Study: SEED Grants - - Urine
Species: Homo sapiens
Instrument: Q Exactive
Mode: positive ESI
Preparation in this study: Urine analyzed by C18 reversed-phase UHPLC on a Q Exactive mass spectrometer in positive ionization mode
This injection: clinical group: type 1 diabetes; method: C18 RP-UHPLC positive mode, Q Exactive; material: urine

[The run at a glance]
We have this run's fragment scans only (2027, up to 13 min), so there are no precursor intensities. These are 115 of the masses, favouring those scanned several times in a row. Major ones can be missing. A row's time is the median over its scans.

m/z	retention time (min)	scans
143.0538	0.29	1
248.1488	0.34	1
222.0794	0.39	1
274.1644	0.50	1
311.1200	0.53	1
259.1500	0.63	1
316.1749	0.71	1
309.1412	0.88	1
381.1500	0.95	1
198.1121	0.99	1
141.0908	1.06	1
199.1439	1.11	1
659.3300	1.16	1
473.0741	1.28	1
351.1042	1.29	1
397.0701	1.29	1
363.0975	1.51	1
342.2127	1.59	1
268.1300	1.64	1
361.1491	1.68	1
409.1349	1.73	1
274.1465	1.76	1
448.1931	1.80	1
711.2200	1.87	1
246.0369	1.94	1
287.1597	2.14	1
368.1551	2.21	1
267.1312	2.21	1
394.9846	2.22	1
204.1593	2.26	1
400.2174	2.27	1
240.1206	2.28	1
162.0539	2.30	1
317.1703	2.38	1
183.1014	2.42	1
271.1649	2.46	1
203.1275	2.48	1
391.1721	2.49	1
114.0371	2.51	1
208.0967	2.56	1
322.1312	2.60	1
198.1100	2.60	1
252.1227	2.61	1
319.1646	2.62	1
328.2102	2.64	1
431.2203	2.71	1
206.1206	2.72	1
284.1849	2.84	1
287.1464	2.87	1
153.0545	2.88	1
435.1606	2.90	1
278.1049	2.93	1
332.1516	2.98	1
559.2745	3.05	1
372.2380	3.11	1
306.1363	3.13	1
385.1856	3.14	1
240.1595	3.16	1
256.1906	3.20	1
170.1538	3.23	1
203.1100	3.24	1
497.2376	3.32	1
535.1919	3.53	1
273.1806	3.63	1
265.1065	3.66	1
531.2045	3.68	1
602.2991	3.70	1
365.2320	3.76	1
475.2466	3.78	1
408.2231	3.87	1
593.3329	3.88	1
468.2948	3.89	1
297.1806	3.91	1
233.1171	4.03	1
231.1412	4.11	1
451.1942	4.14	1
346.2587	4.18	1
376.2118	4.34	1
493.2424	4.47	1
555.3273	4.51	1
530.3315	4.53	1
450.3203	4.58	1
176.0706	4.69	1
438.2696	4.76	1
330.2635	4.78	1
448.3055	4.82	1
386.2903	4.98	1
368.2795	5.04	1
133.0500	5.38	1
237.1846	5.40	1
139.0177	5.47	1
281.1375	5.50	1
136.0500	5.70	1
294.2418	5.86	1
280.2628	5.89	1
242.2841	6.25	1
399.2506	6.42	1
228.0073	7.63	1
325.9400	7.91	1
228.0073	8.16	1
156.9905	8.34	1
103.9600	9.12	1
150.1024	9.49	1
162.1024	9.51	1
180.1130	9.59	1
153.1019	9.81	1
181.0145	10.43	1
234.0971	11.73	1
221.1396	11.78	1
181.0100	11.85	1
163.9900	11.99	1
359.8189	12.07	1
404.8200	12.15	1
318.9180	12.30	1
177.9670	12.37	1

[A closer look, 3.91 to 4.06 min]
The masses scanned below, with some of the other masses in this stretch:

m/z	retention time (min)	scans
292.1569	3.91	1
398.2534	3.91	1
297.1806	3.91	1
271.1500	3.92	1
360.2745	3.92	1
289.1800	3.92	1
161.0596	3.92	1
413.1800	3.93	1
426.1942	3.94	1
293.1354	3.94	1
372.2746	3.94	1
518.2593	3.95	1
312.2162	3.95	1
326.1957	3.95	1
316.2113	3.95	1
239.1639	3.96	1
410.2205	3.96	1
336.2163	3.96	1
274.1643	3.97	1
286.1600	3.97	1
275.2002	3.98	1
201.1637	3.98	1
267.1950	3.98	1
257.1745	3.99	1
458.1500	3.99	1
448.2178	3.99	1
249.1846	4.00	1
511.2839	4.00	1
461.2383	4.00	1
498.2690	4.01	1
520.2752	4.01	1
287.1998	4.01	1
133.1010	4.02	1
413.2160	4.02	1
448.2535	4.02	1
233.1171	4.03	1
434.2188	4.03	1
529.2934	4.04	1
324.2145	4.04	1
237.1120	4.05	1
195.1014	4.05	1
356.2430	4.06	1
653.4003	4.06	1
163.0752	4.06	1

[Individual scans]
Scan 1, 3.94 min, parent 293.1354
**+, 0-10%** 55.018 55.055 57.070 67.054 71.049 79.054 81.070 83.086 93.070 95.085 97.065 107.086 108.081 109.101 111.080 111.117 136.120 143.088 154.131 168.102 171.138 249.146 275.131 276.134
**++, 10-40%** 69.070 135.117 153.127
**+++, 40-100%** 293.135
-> Composition C14H22NaO5+; not identified further. This ion alone may not settle the call.
Annotated peaks:
- 55.018: C3H3O+
- 55.055: C4H7+
- 57.070: C4H9+
- 67.054: C5H7+
- 69.070: C5H9+
- 71.049: C4H7O+
- 79.054: C6H7+
- 81.070: C6H9+
- 83.086: C6H11+
- 93.070: C7H9+
- 95.085: C7H11+ loss of C7H11NaO5
- 97.065: C6H9O+ loss of C8H13NaO4
- 107.086: C8H11+ loss of C6H11NaO5
- 109.101: C8H13+ loss of C6H9NaO5
- 111.080: C7H11O+ loss of C7H11NaO4
- 111.117: C8H15+ loss of C6H7NaO5
- 135.117: C10H15+ loss of C4H7NaO5
- 153.127: C10H17O+ loss of C4H5NaO4
- 171.138: C10H19O2+ loss of C4H3NaO3
- 249.146: C13H22NaO3+ loss of CO2
- 293.135: C14H22NaO5+ (precursor)

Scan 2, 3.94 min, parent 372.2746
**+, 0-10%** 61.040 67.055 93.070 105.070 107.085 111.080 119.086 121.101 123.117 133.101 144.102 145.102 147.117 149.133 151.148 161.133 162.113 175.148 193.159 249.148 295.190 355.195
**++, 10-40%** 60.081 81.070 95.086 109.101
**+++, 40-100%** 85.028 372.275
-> acylcarnitine; CAR 13:1;O; C20H37NO5; [M+H]+.
Annotated peaks:
- 60.081: C3H10N+
- 67.055: C5H7+
- 81.070: C6H9+
- 85.028: C4H5O2+
- 93.070: C7H9+
- 95.086: C7H11+
- 105.070: C8H9+
- 107.085: C8H11+
- 109.101: C8H13+
- 111.080: C7H11O+
- 119.086: C9H11+
- 121.101: C9H13+
- 123.117: C9H15+
- 133.101: C10H13+
- 144.102: C7H14NO2+
- 145.102: C11H13+
- 147.117: C11H15+
- 149.133: C11H17+
- 151.148: C11H19+
- 161.133: C12H17+
- 162.113: C7H16NO3+
- 175.148: C13H19+
- 193.159: C13H21O+ loss of C7H17NO4
- 295.190: C17H27O4+
- 372.275: C20H38NO5+ (precursor)

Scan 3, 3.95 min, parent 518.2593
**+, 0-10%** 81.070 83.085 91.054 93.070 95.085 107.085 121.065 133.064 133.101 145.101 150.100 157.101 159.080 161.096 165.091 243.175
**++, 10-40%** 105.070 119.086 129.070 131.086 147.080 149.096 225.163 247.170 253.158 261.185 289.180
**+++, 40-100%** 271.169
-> Ion C24H40NO11+, likely [M+NH4]+ of C24H36O11; structure open.
Annotated peaks:
- 81.070: C6H9+
- 83.085: C6H11+
- 91.054: C7H7+
- 93.070: C7H9+
- 95.085: C7H11+
- 105.070: C8H9+
- 107.085: C8H11+
- 119.086: C9H11+
- 121.065: C8H9O+
- 129.070: C10H9+
- 131.086: C10H11+
- 133.064: C9H9O+
- 133.101: C10H13+
- 145.101: C11H13+
- 147.080: C10H11O+
- 149.096: C10H13O+
- 157.101: C12H13+
- 159.080: C11H11O+
- 161.096: C11H13O+
- 165.091: C10H13O2+
- 225.163: C17H21+
- 243.175: C17H23O+
- 247.170: C16H23O2+
- 253.158: C18H21O+
- 261.185: C17H25O2+
- 271.169: C18H23O2+
- 289.180: C18H25O3+

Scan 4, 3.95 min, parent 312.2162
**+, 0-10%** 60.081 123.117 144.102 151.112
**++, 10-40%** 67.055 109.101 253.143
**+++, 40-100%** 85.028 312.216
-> [M+H]+ of CAR 10:2, C17H29NO4 (rule-based lipid annotation).
Annotated peaks:
- 60.081: C3H10N+
- 67.055: C5H7+
- 85.028: C4H5O2+
- 109.101: C8H13+
- 151.112: C10H15O+ loss of C7H15NO3
- 253.143: C14H21O4+ loss of C3H9N
- 312.216: C17H30NO4+ (precursor)

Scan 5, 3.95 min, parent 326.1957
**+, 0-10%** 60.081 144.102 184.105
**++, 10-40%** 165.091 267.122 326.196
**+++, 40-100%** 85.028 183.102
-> CAR 10:3;O, C17H27NO5, [M+H]+; acylcarnitine by its class-specific fragments.
Annotated peaks:
- 60.081: C3H10N+
- 85.028: C4H5O2+
- 165.091: C10H13O2+ loss of C7H15NO3
- 183.102: C10H15O3+ loss of C7H13NO2
- 267.122: C14H19O5+ loss of C3H9N
- 326.196: C17H28NO5+ (precursor)

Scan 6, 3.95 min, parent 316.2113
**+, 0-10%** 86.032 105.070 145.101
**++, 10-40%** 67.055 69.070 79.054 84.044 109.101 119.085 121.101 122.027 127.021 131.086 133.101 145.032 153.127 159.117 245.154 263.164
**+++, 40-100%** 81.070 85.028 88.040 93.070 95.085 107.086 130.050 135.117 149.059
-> Tentative composition C16H30NO5+.
Annotated peaks:
- 67.055: C5H7+
- 69.070: C5H9+
- 79.054: C6H7+
- 81.070: C6H9+
- 85.028: C4H5O2+
- 93.070: C7H9+
- 95.085: C7H11+
- 105.070: C8H9+
- 107.086: C8H11+
- 109.101: C8H13+
- 119.085: C9H11+
- 121.101: C9H13+ loss of C7H17NO5
- 131.086: C10H11+
- 133.101: C10H13+
- 135.117: C10H15+ loss of C6H15NO5
- 145.101: C11H13+
- 149.059: C9H9O2+
- 153.127: C10H17O+ loss of C6H13NO4
- 159.117: C12H15+
- 245.154: C16H21O2+
- 263.164: C16H23O3+ loss of 2 H2O + NH3

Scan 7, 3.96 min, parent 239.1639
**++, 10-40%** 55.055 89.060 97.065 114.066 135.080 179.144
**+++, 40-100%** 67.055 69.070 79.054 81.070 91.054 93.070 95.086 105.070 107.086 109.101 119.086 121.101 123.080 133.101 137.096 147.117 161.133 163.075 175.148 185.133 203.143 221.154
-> Precursor loses H2O to 221.154, 2 H2O to 203.143, 3 H2O to 185.133, CH2O2 + H2O to 175.148. Fragments with one fitting formula: 161.133 C12H17+, 147.117 C11H15+, 137.096 C9H13O+, 135.080 C9H11O+, 133.101 C10H13+, 123.080 C8H11O+, 121.101 C9H13+, 119.086 C9H11+, 109.101 C8H13+, 107.086 C8H11+, 105.070 C8H9+, 97.065 C6H9O+, 95.086 C7H11+, 93.070 C7H9+, 91.054 C7H7+, 89.060 C4H9O2+, 81.070 C6H9+, 79.054 C6H7+, 69.070 C5H9+, 67.055 C5H7+, 55.055 C4H7+. Often a marker: 91.054 (benzyl or tropylium), 89.060 (polyethylene glycol unit); isomers are possible.

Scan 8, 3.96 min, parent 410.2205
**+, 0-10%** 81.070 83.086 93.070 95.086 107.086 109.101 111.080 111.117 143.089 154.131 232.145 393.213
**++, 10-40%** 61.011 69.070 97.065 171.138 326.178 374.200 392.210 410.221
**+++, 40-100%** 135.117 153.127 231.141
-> Ion C18H36NO7S+, likely [M+H]+ of C18H35NO7S; structure open.
Annotated peaks:
- 61.011: C2H5S+
- 69.070: C5H9+
- 81.070: C6H9+
- 93.070: C7H9+
- 95.086: C7H11+
- 97.065: C6H9O+
- 107.086: C8H11+
- 109.101: C8H13+
- 111.117: C8H15+
- 135.117: C10H15+
- 143.089: C8H15S+
- 153.127: C10H17O+
- 171.138: C10H19O2+
- 231.141: C12H23O2S+ loss of C6H13NO5
- 326.178: C17H28NO3S+
- 374.200: C18H32NO5S+ loss of 2 H2O
- 392.210: C18H34NO6S+ loss of H2O
- 410.221: C18H36NO7S+ (precursor)

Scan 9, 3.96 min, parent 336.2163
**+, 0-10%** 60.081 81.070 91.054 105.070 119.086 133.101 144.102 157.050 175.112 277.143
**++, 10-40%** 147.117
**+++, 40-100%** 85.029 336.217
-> Composition C19H30NO4+; not identified further.
Annotated peaks:
- 60.081: C3H10N+
- 85.029: C4H5O2+
- 91.054: C7H7+
- 105.070: C8H9+
- 119.086: C9H11+
- 133.101: C10H13+
- 147.117: C11H15+ loss of C8H15NO4
- 157.050: C7H9O4+ loss of C12H21N
- 175.112: C12H15O+ loss of C7H15NO3
- 277.143: C16H21O4+ loss of C3H9N
- 336.217: C19H30NO4+ (precursor)

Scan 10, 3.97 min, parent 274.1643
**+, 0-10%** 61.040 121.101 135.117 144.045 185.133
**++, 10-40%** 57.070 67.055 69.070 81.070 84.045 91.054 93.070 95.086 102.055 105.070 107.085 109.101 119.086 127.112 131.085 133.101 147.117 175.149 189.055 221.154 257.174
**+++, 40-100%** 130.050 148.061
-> [M+H]+ of C13H23NO5, probably Glu-C8:0, CCCCCCCC(=O)NC(CCC(=O)O)C(=O)O.
Annotated peaks:
- 57.070: C4H9+ from *CCCC
- 67.055: C5H7+
- 69.070: C5H9+
- 81.070: C6H9+ loss of C7H15NO5
- 84.045: C4H6NO+ loss of C9H18O4
- 91.054: C7H7+
- 93.070: C7H9+ loss of C6H15NO5
- 95.086: C7H11+ loss of C6H13NO5
- 102.055: C4H8NO2+ loss of C9H16O3
- 105.070: C8H9+
- 107.085: C8H11+ loss of C5H13NO5
- 109.101: C8H13+ loss of C5H11NO5
- 119.086: C9H11+
- 121.101: C9H13+ loss of C4H11NO5
- 127.112: C8H15O+ from *C(=O)CCCCCCC
- 130.050: C5H8NO3+ loss of C8H16O2
- 131.085: C10H11+
- 133.101: C10H13+
- 135.117: C10H15+ loss of C3H9NO5
- 144.045: C9H6NO+
- 147.117: C11H15+
- 148.061: C5H10NO4+ from *NC(CCC(=O)O)C(=O)O
Ranked candidates for C13H23NO5 [M+H]+:
- 0.77 Glu-C8:0, CCCCCCCC(=O)NC(CCC(=O)O)C(=O)O
- 0.23 other

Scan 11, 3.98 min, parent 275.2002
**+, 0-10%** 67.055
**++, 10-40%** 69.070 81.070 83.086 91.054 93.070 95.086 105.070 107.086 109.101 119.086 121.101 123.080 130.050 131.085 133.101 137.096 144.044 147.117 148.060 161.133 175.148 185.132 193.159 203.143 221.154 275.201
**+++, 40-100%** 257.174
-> Composition C18H27O2+; not identified further.
Annotated peaks:
- 67.055: C5H7+
- 69.070: C5H9+
- 81.070: C6H9+ loss of C12H18O2
- 83.086: C6H11+ loss of C12H16O2
- 91.054: C7H7+ loss of C11H20O2
- 93.070: C7H9+ loss of C11H18O2
- 95.086: C7H11+ loss of C11H16O2
- 105.070: C8H9+ loss of C10H18O2
- 107.086: C8H11+ loss of C10H16O2
- 109.101: C8H13+ loss of C10H14O2
- 119.086: C9H11+ loss of C9H16O2
- 121.101: C9H13+ loss of C9H14O2
- 123.080: C8H11O+ loss of C10H16O
- 131.085: C10H11+ loss of C8H16O2
- 133.101: C10H13+ loss of C8H14O2
- 137.096: C9H13O+ loss of C9H14O
- 147.117: C11H15+ loss of C7H12O2
- 161.133: C12H17+ loss of C6H10O2
- 175.148: C13H19+ loss of C5H8O2
- 185.132: C14H17+ loss of C4H10O2
- 193.159: C13H21O+ loss of C5H6O
- 203.143: C14H19O+ loss of C4H8O
- 221.154: C14H21O2+ loss of C4H6
- 275.201: C18H27O2+ (precursor)

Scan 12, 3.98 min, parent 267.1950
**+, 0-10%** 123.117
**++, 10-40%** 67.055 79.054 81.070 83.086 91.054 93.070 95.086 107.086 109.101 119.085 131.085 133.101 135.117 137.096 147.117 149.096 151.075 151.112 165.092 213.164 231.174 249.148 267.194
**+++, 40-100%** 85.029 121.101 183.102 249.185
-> Composition C16H27O3+; not identified further.
Annotated peaks:
- 67.055: C5H7+
- 79.054: C6H7+ loss of C10H20O3
- 81.070: C6H9+ loss of C10H18O3
- 83.086: C6H11+ loss of C10H16O3
- 85.029: C4H5O2+ loss of C12H22O
- 91.054: C7H7+ loss of C9H20O3
- 93.070: C7H9+ loss of C9H18O3
- 95.086: C7H11+ loss of C9H16O3
- 107.086: C8H11+ loss of C8H16O3
- 109.101: C8H13+ loss of C8H14O3
- 119.085: C9H11+ loss of C7H16O3
- 121.101: C9H13+ loss of C7H14O3
- 123.117: C9H15+ loss of C7H12O3
- 131.085: C10H11+
- 133.101: C10H13+ loss of C6H14O3
- 135.117: C10H15+ loss of C6H12O3
- 137.096: C9H13O+ loss of C7H14O2
- 147.117: C11H15+ loss of C5H12O3
- 149.096: C10H13O+ loss of C6H14O2
- 151.075: C9H11O2+ loss of C7H16O
- 151.112: C10H15O+ loss of C6H12O2
- 165.092: C10H13O2+ loss of C6H14O
- 183.102: C10H15O3+ loss of C6H12
- 213.164: C16H21+ loss of 3 H2O
- 231.174: C16H23O+ loss of 2 H2O
- 249.185: C16H25O2+ loss of H2O
- 267.194: C16H27O3+ (precursor)

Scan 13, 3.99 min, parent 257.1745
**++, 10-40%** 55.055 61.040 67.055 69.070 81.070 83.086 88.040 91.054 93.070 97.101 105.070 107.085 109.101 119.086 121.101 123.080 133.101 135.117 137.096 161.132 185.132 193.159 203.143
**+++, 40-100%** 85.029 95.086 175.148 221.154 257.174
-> Composition C14H25O4+; not identified further. Likely class: Fatty Acyls.
Annotated peaks:
- 55.055: C4H7+
- 67.055: C5H7+ loss of C9H18O4
- 69.070: C5H9+ loss of C9H16O4
- 81.070: C6H9+ loss of C8H16O4
- 83.086: C6H11+ loss of C8H14O4
- 85.029: C4H5O2+ loss of C10H20O2
- 91.054: C7H7+
- 93.070: C7H9+ loss of C7H16O4
- 95.086: C7H11+ loss of C7H14O4
- 97.101: C7H13+ loss of C7H12O4
- 105.070: C8H9+
- 107.085: C8H11+ loss of C6H14O4
- 109.101: C8H13+ loss of C6H12O4
- 119.086: C9H11+
- 121.101: C9H13+ loss of C5H12O4
- 123.080: C8H11O+ loss of C6H14O3
- 133.101: C10H13+
- 135.117: C10H15+ loss of C4H10O4
- 137.096: C9H13O+ loss of C5H12O3
- 161.132: C12H17+
- 175.148: C13H19+
- 185.132: C14H17+
- 193.159: C13H21O+ loss of CH2O2 + H2O
- 203.143: C14H19O+ loss of 3 H2O
- 221.154: C14H21O2+ loss of 2 H2O
- 257.174: C14H25O4+ (precursor)

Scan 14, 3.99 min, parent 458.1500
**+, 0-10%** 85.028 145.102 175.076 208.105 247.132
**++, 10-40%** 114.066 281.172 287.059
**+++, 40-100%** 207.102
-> Ion C20H28NO9S+, likely [M+NH4]+ of C20H24O9S; structure open.
Annotated peaks:
- 175.076: C11H11O2+
- 207.102: C12H15O3+
- 247.132: C15H19O3+
- 287.059: C12H15O6S+ loss of C8H13NO3

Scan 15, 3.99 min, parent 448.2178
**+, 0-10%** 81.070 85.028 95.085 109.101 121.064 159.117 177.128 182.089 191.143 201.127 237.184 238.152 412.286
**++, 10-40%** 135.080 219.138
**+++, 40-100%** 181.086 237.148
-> Tentative composition C20H34NO10+.
Annotated peaks:
- 85.028: C4H5O2+
- 95.085: C7H11+
- 135.080: C9H11O+
- 177.128: C12H17O+
- 181.086: C10H13O3+
- 191.143: C13H19O+
- 219.138: C14H19O2+
- 237.148: C14H21O3+
- 237.184: C15H25O2+

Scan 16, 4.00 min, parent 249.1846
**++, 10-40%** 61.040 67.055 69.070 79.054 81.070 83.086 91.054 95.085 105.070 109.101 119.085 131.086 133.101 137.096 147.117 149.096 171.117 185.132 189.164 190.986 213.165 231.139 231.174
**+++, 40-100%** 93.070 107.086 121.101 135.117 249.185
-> The ion is best explained as C16H25O2+.
Annotated peaks:
- 67.055: C5H7+ loss of C11H18O2
- 69.070: C5H9+ loss of C11H16O2
- 79.054: C6H7+ loss of C10H18O2
- 81.070: C6H9+ loss of C10H16O2
- 83.086: C6H11+ loss of C10H14O2
- 91.054: C7H7+ loss of C9H18O2
- 93.070: C7H9+ loss of C9H16O2
- 95.085: C7H11+ loss of C9H14O2
- 105.070: C8H9+ loss of C8H16O2
- 107.086: C8H11+ loss of C8H14O2
- 109.101: C8H13+ loss of C8H12O2
- 119.085: C9H11+ loss of C7H14O2
- 121.101: C9H13+ loss of C7H12O2
- 131.086: C10H11+ loss of C6H14O2
- 133.101: C10H13+ loss of C6H12O2
- 135.117: C10H15+ loss of C6H10O2
- 137.096: C9H13O+ loss of C7H12O
- 147.117: C11H15+ loss of C5H10O2
- 149.096: C10H13O+ loss of C6H12O
- 171.117: C13H15+
- 185.132: C14H17+
- 189.164: C14H21+ loss of C2H4O2
- 213.165: C16H21+ loss of 2 H2O
- 231.174: C16H23O+ loss of H2O
- 249.185: C16H25O2+ (precursor)

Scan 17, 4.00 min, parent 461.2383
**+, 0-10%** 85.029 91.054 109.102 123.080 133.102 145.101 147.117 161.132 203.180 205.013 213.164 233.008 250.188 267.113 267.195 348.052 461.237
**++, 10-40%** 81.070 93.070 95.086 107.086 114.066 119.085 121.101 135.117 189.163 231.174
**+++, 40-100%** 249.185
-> Tentative composition C22H37O10+.
Annotated peaks:
- 81.070: C6H9+
- 85.029: C4H5O2+
- 91.054: C7H7+
- 93.070: C7H9+
- 95.086: C7H11+
- 107.086: C8H11+
- 109.102: C8H13+
- 119.085: C9H11+
- 121.101: C9H13+
- 123.080: C8H11O+
- 133.102: C10H13+
- 135.117: C10H15+
- 145.101: C11H13+
- 147.117: C11H15+
- 161.132: C12H17+
- 189.163: C14H21+
- 203.180: C15H23+
- 213.164: C16H21+
- 231.174: C16H23O+
- 249.185: C16H25O2+
- 267.195: C16H27O3+ loss of C6H10O7
- 461.237: C22H37O10+ (precursor)

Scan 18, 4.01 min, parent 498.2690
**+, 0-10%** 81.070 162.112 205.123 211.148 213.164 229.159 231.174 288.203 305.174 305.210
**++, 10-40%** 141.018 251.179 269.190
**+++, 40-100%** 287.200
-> Ion C25H40NO9+, likely [M+NH4]+ of C25H36O9; structure open. Likely class: Steroids and steroid derivatives.
Annotated peaks:
- 81.070: C6H9+
- 141.018: C6H5O4+
- 213.164: C16H21+
- 229.159: C16H21O+
- 231.174: C16H23O+
- 251.179: C19H23+
- 269.190: C19H25O+
- 287.200: C19H27O2+
- 305.174: C18H25O4+ loss of C7H15NO5
- 305.210: C19H29O3+ loss of C6H11NO6
Ranked candidates for C25H36O9 [M+NH4]+:
- 0.10 11-Oxo-androsterone glucuronide, CC12CC(=O)C3C(CCC4CC(OC5OC(C(=O)O)C(O)C(O)C5O)CCC43C)C1CCC2=O
- 0.90 other

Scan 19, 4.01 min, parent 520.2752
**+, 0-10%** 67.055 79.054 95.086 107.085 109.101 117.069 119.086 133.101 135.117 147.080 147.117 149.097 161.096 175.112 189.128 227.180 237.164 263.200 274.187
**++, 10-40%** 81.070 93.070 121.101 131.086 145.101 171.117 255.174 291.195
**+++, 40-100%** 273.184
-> Tentative formulas, best first: C24H42NO11+, score 0.87. Top candidate: [M+NH4]+ of C24H38O11. Assuming C24H42NO11+: fragment formulas: 291.195 C18H27O3+, 273.184 C18H25O2+, 263.200 C17H27O2+, 255.174 C18H23O+, 237.164 C18H21+, 227.180 C17H23+, 189.128 C13H17O+, 175.112 C12H15O+, 171.117 C13H15+, 161.096 C11H13O+, 149.097 C10H13O+, 147.117 C11H15+, 147.080 C10H11O+, 145.101 C11H13+, 135.117 C10H15+, 133.101 C10H13+, 131.086 C10H11+, 121.101 C9H13+, 119.086 C9H11+, 117.069 C9H9+, 109.101 C8H13+, 107.085 C8H11+, 95.086 C7H11+, 93.070 C7H9+, 81.070 C6H9+, 79.054 C6H7+, 67.055 C5H7+.

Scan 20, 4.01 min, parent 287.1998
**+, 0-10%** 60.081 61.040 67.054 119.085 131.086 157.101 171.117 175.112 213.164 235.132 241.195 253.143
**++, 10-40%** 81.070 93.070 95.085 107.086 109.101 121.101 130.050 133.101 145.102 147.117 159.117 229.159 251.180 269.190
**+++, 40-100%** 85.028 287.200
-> Tentative composition C19H27O2+.
Annotated peaks:
- 67.054: C5H7+
- 81.070: C6H9+
- 85.028: C4H5O2+
- 93.070: C7H9+ loss of C12H18O2
- 95.085: C7H11+ loss of C12H16O2
- 107.086: C8H11+ loss of C11H16O2
- 109.101: C8H13+ loss of C11H14O2
- 119.085: C9H11+ loss of C10H16O2
- 121.101: C9H13+ loss of C10H14O2
- 131.086: C10H11+ loss of C9H16O2
- 133.101: C10H13+ loss of C9H14O2
- 145.102: C11H13+ loss of C8H14O2
- 147.117: C11H15+ loss of C8H12O2
- 157.101: C12H13+ loss of C7H14O2
- 159.117: C12H15+ loss of C7H12O2
- 171.117: C13H15+ loss of C6H12O2
- 175.112: C12H15O+ loss of C7H12O
- 213.164: C16H21+ loss of C3H6O2
- 229.159: C16H21O+ loss of C3H6O
- 241.195: C18H25+ loss of CH2O2
- 251.180: C19H23+ loss of 2 H2O
- 269.190: C19H25O+ loss of H2O
- 287.200: C19H27O2+ (precursor)

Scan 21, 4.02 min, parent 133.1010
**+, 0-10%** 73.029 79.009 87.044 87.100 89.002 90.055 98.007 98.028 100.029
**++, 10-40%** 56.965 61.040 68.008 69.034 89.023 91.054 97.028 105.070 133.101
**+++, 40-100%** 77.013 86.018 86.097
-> Precursor loses C2H4 to 105.070, C3H6 to 91.054. Fragments with one fitting formula: 105.070 C8H9+, 91.054 C7H7+.

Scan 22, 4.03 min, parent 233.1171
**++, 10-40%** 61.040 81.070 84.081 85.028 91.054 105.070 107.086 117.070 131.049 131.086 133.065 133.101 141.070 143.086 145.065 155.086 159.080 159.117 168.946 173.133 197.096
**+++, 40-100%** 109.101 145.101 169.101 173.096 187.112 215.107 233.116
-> Precursor loses H2O to 215.107, CH2O2 to 187.112, C2H4O2 to 173.096, CH2O2 + H2O to 169.101. Fragments with one fitting formula: 173.133 C13H17+, 169.101 C13H13+, 159.117 C12H15+, 155.086 C12H11+, 145.101 C11H13+, 143.086 C11H11+, 141.070 C11H9+, 133.101 C10H13+, 131.086 C10H11+, 117.070 C9H9+, 109.101 C8H13+, 107.086 C8H11+, 105.070 C8H9+, 91.054 C7H7+, 85.028 C4H5O2+, 84.081 C5H10N+, 81.070 C6H9+. Often a marker: 84.081 (lysine or pipecolate immonium); isomers are possible.

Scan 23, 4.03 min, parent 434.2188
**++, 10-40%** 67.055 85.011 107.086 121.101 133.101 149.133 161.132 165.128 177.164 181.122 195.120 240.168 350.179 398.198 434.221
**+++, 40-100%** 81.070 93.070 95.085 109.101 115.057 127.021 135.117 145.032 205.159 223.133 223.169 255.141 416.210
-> Tentative formulas, best first: C20H36NO7S+, score 0.18. Precursor loses H2O to 416.210, 2 H2O to 398.198. Fragments with one fitting formula: 165.128 C11H17O+, 161.132 C12H17+, 149.133 C11H17+, 135.117 C10H15+, 133.101 C10H13+, 121.101 C9H13+, 109.101 C8H13+, 107.086 C8H11+, 95.085 C7H11+, 93.070 C7H9+, 81.070 C6H9+, 67.055 C5H7+.

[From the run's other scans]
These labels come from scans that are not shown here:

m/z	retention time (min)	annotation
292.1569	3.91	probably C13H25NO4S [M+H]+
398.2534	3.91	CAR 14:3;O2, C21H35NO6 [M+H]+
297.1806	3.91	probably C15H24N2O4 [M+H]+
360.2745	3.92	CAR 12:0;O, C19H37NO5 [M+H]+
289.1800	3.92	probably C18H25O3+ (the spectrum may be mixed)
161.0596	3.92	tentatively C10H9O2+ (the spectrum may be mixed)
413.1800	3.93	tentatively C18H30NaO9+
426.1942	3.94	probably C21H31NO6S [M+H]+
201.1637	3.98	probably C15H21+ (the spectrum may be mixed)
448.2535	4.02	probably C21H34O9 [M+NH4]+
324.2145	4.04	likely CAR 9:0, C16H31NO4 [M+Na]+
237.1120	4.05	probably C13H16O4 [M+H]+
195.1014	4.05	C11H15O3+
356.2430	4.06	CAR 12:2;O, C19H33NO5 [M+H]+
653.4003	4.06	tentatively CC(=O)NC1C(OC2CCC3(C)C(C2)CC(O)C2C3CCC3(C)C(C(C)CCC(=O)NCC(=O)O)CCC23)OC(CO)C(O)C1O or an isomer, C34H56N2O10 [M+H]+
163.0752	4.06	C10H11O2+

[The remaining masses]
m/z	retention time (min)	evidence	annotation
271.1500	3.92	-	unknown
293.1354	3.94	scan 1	probably C14H22NaO5+
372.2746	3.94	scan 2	CAR 13:1;O, C20H37NO5 [M+H]+
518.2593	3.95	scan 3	probably C24H36O11 [M+NH4]+
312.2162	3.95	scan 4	CAR 10:2, C17H29NO4 [M+H]+
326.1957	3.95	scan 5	CAR 10:3;O, C17H27NO5 [M+H]+
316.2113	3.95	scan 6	tentatively C16H30NO5+
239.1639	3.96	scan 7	unknown
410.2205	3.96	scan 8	probably C18H35NO7S [M+H]+
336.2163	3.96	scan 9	C19H30NO4+
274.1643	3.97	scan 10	likely Glu-C8:0, C13H23NO5 [M+H]+
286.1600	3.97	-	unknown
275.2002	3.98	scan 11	C18H27O2+
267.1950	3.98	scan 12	C16H27O3+
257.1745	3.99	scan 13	C14H25O4+
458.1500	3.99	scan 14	probably C20H24O9S [M+NH4]+
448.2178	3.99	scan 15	tentatively C20H34NO10+
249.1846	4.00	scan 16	C16H25O2+
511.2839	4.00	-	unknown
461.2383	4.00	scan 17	tentatively C22H37O10+
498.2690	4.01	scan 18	probably C25H36O9 [M+NH4]+
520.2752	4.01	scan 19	unknown
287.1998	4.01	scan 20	tentatively C19H27O2+
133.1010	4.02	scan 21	unknown
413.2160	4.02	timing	probably [M+H-H2O]+ of the molecule that gives 448.2535 (C21H34O9)
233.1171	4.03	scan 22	unknown
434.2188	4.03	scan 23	unknown
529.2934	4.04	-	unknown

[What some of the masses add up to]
- At 4.02 min, 2 masses probably come from one molecule, C21H34O9: 448.2535 [M+NH4]+ and 413.2160 [M+H-H2O]+.